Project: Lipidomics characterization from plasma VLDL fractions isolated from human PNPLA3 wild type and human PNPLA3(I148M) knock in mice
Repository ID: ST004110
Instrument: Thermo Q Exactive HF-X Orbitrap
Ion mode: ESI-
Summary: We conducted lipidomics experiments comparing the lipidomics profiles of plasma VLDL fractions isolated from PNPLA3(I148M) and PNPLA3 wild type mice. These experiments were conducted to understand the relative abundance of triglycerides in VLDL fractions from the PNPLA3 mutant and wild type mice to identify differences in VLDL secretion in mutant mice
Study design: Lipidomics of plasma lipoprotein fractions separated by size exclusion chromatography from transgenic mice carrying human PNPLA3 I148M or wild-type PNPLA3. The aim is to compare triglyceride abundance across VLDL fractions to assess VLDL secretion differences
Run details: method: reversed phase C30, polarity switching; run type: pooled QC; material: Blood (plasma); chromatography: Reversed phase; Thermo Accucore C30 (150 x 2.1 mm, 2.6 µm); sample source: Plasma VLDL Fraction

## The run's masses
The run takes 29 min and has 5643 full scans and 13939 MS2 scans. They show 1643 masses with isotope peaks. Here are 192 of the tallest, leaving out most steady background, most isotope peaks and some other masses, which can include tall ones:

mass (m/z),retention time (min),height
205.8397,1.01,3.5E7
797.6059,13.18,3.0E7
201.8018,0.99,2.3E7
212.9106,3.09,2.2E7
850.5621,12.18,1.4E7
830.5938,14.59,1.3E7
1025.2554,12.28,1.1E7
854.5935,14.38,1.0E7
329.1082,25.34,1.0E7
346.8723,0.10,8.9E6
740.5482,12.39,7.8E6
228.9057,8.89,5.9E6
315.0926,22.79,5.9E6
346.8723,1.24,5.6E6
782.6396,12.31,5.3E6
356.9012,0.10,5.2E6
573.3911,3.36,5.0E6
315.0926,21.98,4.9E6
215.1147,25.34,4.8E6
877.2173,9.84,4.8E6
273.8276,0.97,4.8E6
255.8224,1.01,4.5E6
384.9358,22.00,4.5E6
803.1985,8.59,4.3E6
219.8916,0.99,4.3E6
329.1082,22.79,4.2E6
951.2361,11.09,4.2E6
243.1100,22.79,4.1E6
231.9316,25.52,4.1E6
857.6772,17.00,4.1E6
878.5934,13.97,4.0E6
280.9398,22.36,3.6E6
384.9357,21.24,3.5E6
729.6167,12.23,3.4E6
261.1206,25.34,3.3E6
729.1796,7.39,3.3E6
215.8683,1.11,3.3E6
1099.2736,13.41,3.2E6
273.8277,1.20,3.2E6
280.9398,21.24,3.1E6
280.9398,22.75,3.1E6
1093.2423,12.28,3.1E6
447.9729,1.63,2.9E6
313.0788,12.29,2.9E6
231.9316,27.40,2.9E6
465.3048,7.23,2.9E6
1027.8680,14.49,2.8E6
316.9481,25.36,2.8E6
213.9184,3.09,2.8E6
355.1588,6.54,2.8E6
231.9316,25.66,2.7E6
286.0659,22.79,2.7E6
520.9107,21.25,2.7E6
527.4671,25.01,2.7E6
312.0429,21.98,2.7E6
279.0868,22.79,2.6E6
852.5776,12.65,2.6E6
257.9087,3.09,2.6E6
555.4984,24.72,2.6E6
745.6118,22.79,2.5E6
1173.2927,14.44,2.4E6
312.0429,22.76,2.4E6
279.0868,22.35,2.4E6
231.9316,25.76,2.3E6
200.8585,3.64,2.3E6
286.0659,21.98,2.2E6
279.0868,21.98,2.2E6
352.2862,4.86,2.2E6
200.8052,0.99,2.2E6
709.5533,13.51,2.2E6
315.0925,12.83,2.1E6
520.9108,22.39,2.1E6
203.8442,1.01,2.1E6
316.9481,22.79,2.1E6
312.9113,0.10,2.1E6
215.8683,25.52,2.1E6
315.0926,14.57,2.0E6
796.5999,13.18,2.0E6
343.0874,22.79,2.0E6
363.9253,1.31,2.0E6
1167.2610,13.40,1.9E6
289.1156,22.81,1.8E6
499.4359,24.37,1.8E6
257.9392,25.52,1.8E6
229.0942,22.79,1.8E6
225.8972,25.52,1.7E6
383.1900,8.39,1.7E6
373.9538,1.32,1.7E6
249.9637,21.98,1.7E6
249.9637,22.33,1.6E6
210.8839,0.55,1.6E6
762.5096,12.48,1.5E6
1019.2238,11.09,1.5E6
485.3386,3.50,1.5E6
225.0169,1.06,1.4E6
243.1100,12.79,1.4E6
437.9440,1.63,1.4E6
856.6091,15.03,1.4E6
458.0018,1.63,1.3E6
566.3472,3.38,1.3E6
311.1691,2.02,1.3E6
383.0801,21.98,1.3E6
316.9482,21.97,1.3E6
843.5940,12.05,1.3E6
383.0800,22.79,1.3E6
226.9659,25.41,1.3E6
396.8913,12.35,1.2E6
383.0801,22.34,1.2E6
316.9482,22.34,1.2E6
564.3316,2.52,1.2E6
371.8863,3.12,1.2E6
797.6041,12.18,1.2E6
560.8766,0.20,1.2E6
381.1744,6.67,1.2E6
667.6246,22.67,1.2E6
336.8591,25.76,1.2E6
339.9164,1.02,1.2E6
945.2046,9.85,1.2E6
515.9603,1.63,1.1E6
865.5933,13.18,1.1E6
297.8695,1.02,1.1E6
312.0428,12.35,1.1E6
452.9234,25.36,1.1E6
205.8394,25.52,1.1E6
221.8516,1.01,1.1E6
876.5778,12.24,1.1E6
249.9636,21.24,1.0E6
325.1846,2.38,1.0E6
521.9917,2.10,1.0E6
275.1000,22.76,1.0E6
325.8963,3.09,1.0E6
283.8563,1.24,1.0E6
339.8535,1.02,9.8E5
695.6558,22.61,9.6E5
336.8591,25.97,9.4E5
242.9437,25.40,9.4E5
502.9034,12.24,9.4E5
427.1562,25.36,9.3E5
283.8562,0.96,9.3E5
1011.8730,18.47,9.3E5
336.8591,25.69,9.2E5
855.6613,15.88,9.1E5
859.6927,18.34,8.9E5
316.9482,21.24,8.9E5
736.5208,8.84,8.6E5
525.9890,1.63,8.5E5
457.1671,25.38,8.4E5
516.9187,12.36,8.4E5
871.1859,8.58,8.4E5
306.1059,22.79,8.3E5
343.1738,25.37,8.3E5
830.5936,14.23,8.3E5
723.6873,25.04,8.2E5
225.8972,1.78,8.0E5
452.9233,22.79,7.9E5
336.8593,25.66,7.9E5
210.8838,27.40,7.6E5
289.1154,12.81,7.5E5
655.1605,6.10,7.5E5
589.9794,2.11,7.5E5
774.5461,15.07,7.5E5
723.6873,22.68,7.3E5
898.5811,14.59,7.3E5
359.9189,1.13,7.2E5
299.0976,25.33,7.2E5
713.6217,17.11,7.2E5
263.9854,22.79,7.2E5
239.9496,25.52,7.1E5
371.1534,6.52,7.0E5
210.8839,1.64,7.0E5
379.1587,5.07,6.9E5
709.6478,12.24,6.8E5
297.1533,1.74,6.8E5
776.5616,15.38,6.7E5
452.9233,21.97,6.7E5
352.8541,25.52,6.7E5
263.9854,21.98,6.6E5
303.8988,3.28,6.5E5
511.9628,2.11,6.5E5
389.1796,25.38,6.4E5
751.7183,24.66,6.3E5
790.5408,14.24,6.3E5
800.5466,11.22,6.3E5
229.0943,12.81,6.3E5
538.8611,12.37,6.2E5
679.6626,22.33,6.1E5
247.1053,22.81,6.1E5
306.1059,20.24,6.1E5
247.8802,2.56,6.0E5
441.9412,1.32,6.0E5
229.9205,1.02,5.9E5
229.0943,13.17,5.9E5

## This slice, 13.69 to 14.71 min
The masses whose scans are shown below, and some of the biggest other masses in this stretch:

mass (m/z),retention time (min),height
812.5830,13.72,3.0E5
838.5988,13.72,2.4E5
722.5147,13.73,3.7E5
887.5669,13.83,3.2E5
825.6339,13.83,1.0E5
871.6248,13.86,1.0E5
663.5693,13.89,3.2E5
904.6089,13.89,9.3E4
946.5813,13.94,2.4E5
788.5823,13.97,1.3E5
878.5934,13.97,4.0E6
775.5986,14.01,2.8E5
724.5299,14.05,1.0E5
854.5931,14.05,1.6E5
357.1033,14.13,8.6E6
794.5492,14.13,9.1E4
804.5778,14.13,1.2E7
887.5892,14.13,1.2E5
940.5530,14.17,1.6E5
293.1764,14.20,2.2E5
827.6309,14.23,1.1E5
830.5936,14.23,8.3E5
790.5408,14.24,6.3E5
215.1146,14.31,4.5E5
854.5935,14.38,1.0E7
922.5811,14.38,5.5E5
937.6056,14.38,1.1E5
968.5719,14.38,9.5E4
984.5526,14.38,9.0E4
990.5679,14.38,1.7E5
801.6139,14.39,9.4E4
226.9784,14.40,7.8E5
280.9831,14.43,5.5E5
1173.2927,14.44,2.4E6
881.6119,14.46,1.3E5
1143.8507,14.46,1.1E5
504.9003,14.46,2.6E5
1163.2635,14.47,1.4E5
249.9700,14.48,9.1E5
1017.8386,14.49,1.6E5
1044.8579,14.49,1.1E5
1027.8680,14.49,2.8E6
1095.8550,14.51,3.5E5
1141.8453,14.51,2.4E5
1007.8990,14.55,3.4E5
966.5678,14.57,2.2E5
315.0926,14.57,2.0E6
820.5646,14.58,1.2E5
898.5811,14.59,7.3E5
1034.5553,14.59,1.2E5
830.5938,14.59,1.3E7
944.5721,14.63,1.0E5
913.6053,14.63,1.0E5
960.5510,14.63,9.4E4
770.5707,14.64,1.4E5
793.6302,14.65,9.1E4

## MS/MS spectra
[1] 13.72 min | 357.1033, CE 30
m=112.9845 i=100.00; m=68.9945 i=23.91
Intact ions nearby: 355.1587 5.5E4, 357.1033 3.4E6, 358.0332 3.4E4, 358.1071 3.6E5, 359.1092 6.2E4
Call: Ion formula probably C11H18N4NaO8-. Another ion of the same compound would help confirm this. (p = 0.54).
Fragment ions: 112.9845 C2H2NaO4-

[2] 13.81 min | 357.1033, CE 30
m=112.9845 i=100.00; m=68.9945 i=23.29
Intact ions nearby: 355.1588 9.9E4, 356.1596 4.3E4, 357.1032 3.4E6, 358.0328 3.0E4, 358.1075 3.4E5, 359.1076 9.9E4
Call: Ion formula probably C11H18N4NaO8-. Another ion of the same compound would help confirm this. (p = 0.50).
Fragment ions: 112.9845 C2H2NaO4-

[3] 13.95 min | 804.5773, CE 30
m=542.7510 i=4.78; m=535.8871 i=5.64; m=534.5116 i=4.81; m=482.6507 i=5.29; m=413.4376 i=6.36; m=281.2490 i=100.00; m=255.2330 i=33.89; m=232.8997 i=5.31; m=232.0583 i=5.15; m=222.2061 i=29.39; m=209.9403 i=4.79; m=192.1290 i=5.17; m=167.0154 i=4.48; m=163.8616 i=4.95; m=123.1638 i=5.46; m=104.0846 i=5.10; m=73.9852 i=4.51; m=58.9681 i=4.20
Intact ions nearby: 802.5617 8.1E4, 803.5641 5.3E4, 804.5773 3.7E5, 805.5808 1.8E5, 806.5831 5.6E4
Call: [M+HCOO]- of PC 34:1, C42H82NO8P. (p = 0.96).
Fragment ions: 413.4376 C27H57O2-; 281.2490 C18H33O2-; 255.2330 C16H31O2-; 232.0583 C5H15NO7P-

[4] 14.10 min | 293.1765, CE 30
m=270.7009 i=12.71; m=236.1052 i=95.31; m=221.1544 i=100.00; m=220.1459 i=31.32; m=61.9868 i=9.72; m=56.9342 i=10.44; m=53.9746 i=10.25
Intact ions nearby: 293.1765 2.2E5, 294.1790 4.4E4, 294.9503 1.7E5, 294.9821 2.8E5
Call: Ion C17H25O4-, likely [M-H]- of C17H26O4; structure open. (p = 0.97).
Chance of each structure for C17H26O4 [M-H]-: CC(C)(C)C1=CC(O)(CCC(=O)O)C=C(C(C)(C)C)C1=O (0.18); CCOC(=O)C1=CC(O)(C(C)(C)C)C(=O)C(C(C)(C)C)=C1 (0.04); (3,5-ditert-butyl-4-hydroxyphenyl) 3-hydroxypropanoate, CC(C)(C)c1cc(OC(=O)CCO)cc(C(C)(C)C)c1O (0.04); other (0.74)
Fragment ions: 236.1052 C13H16O4-•; 221.1544 C14H21O2- loss of C3H4O2; 220.1459 C14H20O2-•

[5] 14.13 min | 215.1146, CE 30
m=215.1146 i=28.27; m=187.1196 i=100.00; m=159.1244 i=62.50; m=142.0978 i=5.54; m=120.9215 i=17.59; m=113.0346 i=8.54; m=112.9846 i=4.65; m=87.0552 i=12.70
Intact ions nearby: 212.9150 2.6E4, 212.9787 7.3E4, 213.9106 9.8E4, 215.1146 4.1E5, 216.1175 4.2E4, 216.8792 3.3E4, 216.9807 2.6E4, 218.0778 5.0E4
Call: Ion C8H15N4O3-, likely [M-H]- of C8H16N4O3; structure open. (p = 0.91). Likely class: Carboxylic acids and derivatives.
Chance of each structure for C8H16N4O3 [M-H]-: NCCN(C=O)CC(=O)NCCNC=O (in silico) (0.05); O=CNCCNCC(=O)NCCNC=O (in silico) (0.05); other (0.90)
Fragment ions: 215.1146 precursor; 187.1196 C7H15N4O2- loss of CO; 159.1244 C6H15N4O- loss of C2O2; 142.0978 C6H12N3O- loss of C2H3NO2; 113.0346 C4H5N2O2- loss of C4H10N2O

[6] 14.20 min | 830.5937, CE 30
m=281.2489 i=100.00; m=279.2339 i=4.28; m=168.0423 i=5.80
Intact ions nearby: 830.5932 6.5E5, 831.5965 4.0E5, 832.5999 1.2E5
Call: Ion C45H85NO10P-, likely [M+HCOO]- of C44H84NO8P; structure open. (p = 0.92). Likely class: Glycerophospholipids.
Fragment ions: 281.2489 C18H33O2-; 168.0423 C4H11NO4P-

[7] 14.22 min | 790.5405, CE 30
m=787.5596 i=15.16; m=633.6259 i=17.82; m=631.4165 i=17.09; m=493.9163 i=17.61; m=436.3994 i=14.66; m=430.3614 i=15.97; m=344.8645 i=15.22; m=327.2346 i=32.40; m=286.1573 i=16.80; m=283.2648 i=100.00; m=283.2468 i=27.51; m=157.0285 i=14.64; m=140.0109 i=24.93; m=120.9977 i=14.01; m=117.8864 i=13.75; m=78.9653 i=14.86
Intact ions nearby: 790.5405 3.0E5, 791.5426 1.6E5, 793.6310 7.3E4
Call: PE 18:0_22:6, C45H78NO8P, [M-H]-; phosphatidylethanolamine by its class-specific fragments.
Fragment ions: 286.1573 C14H25NO3P-; 283.2648 C18H35O2-; 140.0109 C2H7NO4P-

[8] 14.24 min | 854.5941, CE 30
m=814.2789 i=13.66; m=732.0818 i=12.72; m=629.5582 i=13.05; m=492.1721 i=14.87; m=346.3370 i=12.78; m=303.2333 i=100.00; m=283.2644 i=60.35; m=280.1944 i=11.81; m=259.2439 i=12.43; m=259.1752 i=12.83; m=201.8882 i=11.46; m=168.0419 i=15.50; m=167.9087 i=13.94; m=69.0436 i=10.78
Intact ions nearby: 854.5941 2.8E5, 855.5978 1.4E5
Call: Ion formula C47H85NO10P-; adduct and structure open. (p = 1.00). Likely class: Glycerophospholipids.
Fragment ions: 303.2333 C20H31O2-; 283.2644 C18H35O2-; 259.2439 C19H31-; 168.0419 C4H11NO4P-

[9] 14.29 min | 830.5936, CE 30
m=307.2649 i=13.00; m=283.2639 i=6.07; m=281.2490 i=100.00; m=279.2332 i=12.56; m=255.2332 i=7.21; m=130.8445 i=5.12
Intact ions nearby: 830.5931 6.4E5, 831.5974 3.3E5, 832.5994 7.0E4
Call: Ion C45H85NO10P-, likely [M+HCOO]- of C44H84NO8P; structure open. (p = 0.91). Likely class: Glycerophospholipids.
Fragment ions: 307.2649 C20H35O2-; 283.2639 C18H35O2-; 281.2490 C18H33O2-; 279.2332 C18H31O2-; 255.2332 C16H31O2-

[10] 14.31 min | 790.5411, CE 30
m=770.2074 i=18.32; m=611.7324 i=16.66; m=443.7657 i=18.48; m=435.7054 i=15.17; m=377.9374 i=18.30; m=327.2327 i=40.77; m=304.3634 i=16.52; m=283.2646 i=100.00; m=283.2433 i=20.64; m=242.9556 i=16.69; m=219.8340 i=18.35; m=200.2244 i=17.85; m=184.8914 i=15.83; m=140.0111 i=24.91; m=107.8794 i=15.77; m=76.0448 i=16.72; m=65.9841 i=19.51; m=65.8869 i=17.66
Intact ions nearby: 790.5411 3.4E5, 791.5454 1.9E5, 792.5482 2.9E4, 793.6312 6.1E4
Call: [M-H]- of PE 18:0_22:6, C45H78NO8P (rule-based lipid annotation). Double-bond positions are not determined.
Fragment ions: 327.2327 C22H31O2-; 283.2646 C18H35O2-; 283.2433 C21H31-; 140.0111 C2H7NO4P-

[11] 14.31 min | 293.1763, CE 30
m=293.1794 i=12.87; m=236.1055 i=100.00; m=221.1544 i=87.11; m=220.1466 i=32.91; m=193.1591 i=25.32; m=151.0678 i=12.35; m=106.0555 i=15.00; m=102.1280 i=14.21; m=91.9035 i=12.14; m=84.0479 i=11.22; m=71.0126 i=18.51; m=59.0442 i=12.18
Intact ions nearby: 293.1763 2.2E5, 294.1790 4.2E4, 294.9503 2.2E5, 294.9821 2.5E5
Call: Ion C17H25O4-, likely [M-H]- of C17H26O4; structure open. (p = 0.95).
Chance of each structure for C17H26O4 [M-H]-: CC(C)(C)C1=CC(O)(CCC(=O)O)C=C(C(C)(C)C)C1=O (0.18); CCOC(=O)C1=CC(O)(C(C)(C)C)C(=O)C(C(C)(C)C)=C1 (0.04); (3,5-ditert-butyl-4-hydroxyphenyl) 3-hydroxypropanoate, CC(C)(C)c1cc(OC(=O)CCO)cc(C(C)(C)C)c1O (0.04); other (0.74)
Fragment ions: 236.1055 C13H16O4-•; 221.1544 C14H21O2- loss of C3H4O2; 220.1466 C14H20O2-•; 193.1591 C13H21O- loss of C4H4O3

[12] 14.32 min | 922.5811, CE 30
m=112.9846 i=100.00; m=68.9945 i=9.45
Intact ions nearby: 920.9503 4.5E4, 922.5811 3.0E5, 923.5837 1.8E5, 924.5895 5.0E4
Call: Ion formula C48H86NNaO12P-; adduct and structure open. Another ion of the same compound would help confirm this. (p = 0.96).
Fragment ions: 112.9846 C2H2NaO4-

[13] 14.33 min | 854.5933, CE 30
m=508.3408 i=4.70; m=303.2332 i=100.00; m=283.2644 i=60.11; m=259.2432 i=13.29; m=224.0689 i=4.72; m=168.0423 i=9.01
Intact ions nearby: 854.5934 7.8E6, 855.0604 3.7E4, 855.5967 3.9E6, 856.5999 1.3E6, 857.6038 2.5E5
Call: [M+HCOO]- of PC 38:4, C46H84NO8P. (p = 0.98).
Fragment ions: 508.3408 C25H51NO7P-; 303.2332 C20H31O2-; 283.2644 C18H35O2-; 259.2432 C19H31-; 224.0689 C7H15NO5P-; 168.0423 C4H11NO4P-

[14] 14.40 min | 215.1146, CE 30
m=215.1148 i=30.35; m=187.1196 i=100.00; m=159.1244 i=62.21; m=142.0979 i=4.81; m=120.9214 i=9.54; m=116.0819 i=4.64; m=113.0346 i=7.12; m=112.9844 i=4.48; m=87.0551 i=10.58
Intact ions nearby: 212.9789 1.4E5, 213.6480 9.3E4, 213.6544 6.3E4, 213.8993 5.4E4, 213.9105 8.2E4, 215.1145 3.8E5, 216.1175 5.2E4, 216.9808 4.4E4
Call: Ion C8H15N4O3-, likely [M-H]- of C8H16N4O3; structure open. (p = 0.90). Likely class: Carboxylic acids and derivatives.
Chance of each structure for C8H16N4O3 [M-H]-: NCCN(C=O)CC(=O)NCCNC=O (in silico) (0.05); O=CNCCNCC(=O)NCCNC=O (in silico) (0.05); other (0.90)
Fragment ions: 215.1148 precursor; 187.1196 C7H15N4O2- loss of CO; 159.1244 C6H15N4O- loss of C2O2; 142.0979 C6H12N3O- loss of C2H3NO2; 116.0819 C4H10N3O- loss of C4H5NO2; 113.0346 C4H5N2O2- loss of C4H10N2O

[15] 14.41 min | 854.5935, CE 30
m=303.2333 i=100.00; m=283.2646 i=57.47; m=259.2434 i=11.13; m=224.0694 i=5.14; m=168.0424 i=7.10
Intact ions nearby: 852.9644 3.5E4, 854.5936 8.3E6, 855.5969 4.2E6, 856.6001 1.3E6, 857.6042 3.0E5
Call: [M+HCOO]- of PC 38:4, C46H84NO8P. (p = 0.98).
Fragment ions: 303.2333 C20H31O2-; 283.2646 C18H35O2-; 259.2434 C19H31-; 224.0694 C7H15NO5P-; 168.0424 C4H11NO4P-

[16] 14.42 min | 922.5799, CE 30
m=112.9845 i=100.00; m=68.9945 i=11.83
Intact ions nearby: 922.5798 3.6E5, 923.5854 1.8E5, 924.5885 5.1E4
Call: Appears at about the same time as scan 13, and the two masses fit one molecule, C46H84NO8P, as [M+HCOO]- there and [M+HCOO+HCOONa]- here. That would make the ion C48H86NNaO12P-.
Fragment ions: 112.9845 C2H2NaO4-

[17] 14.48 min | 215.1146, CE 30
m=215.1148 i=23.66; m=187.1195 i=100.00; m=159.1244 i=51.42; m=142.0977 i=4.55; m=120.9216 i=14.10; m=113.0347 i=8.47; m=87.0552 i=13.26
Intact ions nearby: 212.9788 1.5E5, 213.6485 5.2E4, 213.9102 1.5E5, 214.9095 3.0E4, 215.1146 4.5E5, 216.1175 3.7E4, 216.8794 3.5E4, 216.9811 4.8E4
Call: Ion C8H15N4O3-, likely [M-H]- of C8H16N4O3; structure open. (p = 0.90). Likely class: Carboxylic acids and derivatives.
Chance of each structure for C8H16N4O3 [M-H]-: NCCN(C=O)CC(=O)NCCNC=O (in silico) (0.05); O=CNCCNCC(=O)NCCNC=O (in silico) (0.05); other (0.90)
Fragment ions: 215.1148 precursor; 187.1195 C7H15N4O2- loss of CO; 159.1244 C6H15N4O- loss of C2O2; 142.0977 C6H12N3O- loss of C2H3NO2; 113.0347 C4H5N2O2- loss of C4H10N2O

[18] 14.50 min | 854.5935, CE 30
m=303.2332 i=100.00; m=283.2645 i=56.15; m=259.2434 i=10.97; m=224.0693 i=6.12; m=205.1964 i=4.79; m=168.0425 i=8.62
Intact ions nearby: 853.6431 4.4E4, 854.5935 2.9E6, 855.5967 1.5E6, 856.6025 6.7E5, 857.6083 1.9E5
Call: [M+HCOO]- of PC 38:4, C46H84NO8P. (p = 0.95).
Fragment ions: 303.2332 C20H31O2-; 283.2645 C18H35O2-; 259.2434 C19H31-; 224.0693 C7H15NO5P-; 205.1964 C15H25-; 168.0425 C4H11NO4P-

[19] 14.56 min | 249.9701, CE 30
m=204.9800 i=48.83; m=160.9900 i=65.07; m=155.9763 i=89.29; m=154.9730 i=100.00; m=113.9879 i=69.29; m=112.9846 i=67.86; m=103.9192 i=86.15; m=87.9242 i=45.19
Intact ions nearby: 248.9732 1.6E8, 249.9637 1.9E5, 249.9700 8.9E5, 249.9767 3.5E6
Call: Reads as inorganic or metal-containing ion. (p = 0.80) The spectrum may be mixed.

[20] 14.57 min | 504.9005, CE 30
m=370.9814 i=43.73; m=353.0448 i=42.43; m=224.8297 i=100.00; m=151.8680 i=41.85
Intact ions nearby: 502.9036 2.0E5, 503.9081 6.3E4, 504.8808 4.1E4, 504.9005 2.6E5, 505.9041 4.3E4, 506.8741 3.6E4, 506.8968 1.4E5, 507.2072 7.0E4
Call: Reads as inorganic or metal-containing ion. (p = 0.65)

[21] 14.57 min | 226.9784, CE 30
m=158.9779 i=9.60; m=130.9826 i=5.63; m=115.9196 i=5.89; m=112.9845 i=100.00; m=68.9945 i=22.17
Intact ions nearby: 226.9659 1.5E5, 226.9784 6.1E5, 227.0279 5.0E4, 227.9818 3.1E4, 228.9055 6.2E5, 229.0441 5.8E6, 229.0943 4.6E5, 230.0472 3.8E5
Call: Reads as inorganic or metal-containing ion. (p = 0.80)

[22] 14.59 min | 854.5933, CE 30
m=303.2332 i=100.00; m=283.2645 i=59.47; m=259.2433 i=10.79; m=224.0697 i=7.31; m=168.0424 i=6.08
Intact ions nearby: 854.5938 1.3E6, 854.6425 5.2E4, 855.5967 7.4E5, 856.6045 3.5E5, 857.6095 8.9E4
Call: [M+HCOO]- of PC 38:4, C46H84NO8P. (p = 0.96).
Fragment ions: 303.2332 C20H31O2-; 283.2645 C18H35O2-; 259.2433 C19H31-; 224.0697 C7H15NO5P-; 168.0424 C4H11NO4P-

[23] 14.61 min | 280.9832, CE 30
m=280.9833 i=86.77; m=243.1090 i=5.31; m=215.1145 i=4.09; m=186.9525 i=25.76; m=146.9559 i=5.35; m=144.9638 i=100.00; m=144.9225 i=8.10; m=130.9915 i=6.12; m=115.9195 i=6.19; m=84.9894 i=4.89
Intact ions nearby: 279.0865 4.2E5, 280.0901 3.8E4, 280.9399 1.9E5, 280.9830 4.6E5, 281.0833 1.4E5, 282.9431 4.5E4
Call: Reads as inorganic or metal-containing ion. (p = 0.80)

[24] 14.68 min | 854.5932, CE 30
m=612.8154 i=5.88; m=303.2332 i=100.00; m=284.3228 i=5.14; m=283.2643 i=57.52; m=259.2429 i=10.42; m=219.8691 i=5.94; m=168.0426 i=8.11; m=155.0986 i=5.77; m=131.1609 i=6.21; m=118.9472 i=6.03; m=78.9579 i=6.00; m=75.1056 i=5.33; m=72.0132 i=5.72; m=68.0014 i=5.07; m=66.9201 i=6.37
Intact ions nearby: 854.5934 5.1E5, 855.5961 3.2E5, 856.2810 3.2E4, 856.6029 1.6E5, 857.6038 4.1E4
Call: [M+HCOO]- of PC 38:4, C46H84NO8P. (p = 0.94).
Fragment ions: 303.2332 C20H31O2-; 283.2643 C18H35O2-; 259.2429 C19H31-; 168.0426 C4H11NO4P-; 78.9579 O3P-

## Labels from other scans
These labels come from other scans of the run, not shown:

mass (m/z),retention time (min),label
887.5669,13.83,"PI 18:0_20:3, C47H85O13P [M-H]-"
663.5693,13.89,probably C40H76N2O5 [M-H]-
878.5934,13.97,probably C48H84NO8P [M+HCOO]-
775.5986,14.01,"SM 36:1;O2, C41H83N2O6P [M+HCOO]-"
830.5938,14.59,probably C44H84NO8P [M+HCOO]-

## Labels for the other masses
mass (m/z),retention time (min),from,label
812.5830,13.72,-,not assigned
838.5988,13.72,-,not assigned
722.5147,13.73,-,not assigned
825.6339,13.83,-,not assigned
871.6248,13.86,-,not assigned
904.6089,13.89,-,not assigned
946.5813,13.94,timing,probably [M+HCOO+HCOONa]- of the molecule that gives 878.5934 (C48H84NO8P)
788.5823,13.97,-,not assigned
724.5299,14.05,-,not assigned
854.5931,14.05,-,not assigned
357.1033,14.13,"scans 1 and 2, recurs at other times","tentatively C11H18N4NaO8- (perhaps background, or a peak's tail)"
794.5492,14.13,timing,probably [M+Cl]- of the molecule that gives 804.5778 (PC 34:1)
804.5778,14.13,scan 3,"PC 34:1, C42H82NO8P [M+HCOO]-"
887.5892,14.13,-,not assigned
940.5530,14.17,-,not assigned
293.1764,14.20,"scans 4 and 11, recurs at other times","probably C17H26O4 [M-H]- (perhaps background, or a peak's tail)"
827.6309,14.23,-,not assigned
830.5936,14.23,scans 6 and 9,probably C44H84NO8P [M+HCOO]-
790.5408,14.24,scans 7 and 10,"PE 18:0_22:6, C45H78NO8P [M-H]-"
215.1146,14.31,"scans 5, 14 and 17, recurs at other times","probably C8H16N4O3 [M-H]- (perhaps background, or a peak's tail)"
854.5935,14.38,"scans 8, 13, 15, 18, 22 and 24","PC 38:4, C46H84NO8P [M+HCOO]-"
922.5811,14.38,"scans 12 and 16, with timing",probably [M+HCOO+HCOONa]- of the molecule that gives 854.5935 (PC 38:4)
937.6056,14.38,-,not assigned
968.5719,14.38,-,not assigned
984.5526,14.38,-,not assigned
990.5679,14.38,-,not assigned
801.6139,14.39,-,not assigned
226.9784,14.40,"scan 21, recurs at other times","probably an inorganic or metal-containing ion (perhaps background, or a peak's tail)"
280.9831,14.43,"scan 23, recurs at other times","probably an inorganic or metal-containing ion (perhaps background, or a peak's tail)"
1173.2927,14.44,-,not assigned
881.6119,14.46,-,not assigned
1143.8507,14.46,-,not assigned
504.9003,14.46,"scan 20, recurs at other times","probably an inorganic or metal-containing ion (perhaps background, or a peak's tail)"
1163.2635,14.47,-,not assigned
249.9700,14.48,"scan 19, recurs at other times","probably an inorganic or metal-containing ion (perhaps background, or a peak's tail)"
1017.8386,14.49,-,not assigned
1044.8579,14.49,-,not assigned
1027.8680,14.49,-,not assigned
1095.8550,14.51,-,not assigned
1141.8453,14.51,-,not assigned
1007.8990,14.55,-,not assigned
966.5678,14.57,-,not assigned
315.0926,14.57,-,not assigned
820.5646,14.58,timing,probably [M+Cl]- of the molecule that gives 830.5938 (C44H84NO8P)
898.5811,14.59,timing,probably [M+HCOO+HCOONa]- of the molecule that gives 830.5938 (C44H84NO8P)
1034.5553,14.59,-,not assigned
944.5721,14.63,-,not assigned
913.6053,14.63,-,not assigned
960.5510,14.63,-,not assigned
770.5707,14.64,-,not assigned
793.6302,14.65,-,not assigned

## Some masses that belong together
- At 13.97 min, 2 masses probably come from one molecule, C48H84NO8P: 878.5934 [M+HCOO]- and 946.5813 [M+HCOO+HCOONa]-.
- At 14.13 min, 2 masses probably come from one molecule, PC 34:1 (C42H82NO8P): 804.5778 [M+HCOO]- and 794.5492 [M+Cl]-.
- At 14.38 min, 2 masses probably come from one molecule, PC 38:4 (C46H84NO8P): 854.5935 [M+HCOO]- and 922.5811 [M+HCOO+HCOONa]-.
- At 14.59 min, 3 masses probably come from one molecule, C44H84NO8P: 830.5938 [M+HCOO]-, 820.5646 [M+Cl]- and 898.5811 [M+HCOO+HCOONa]-.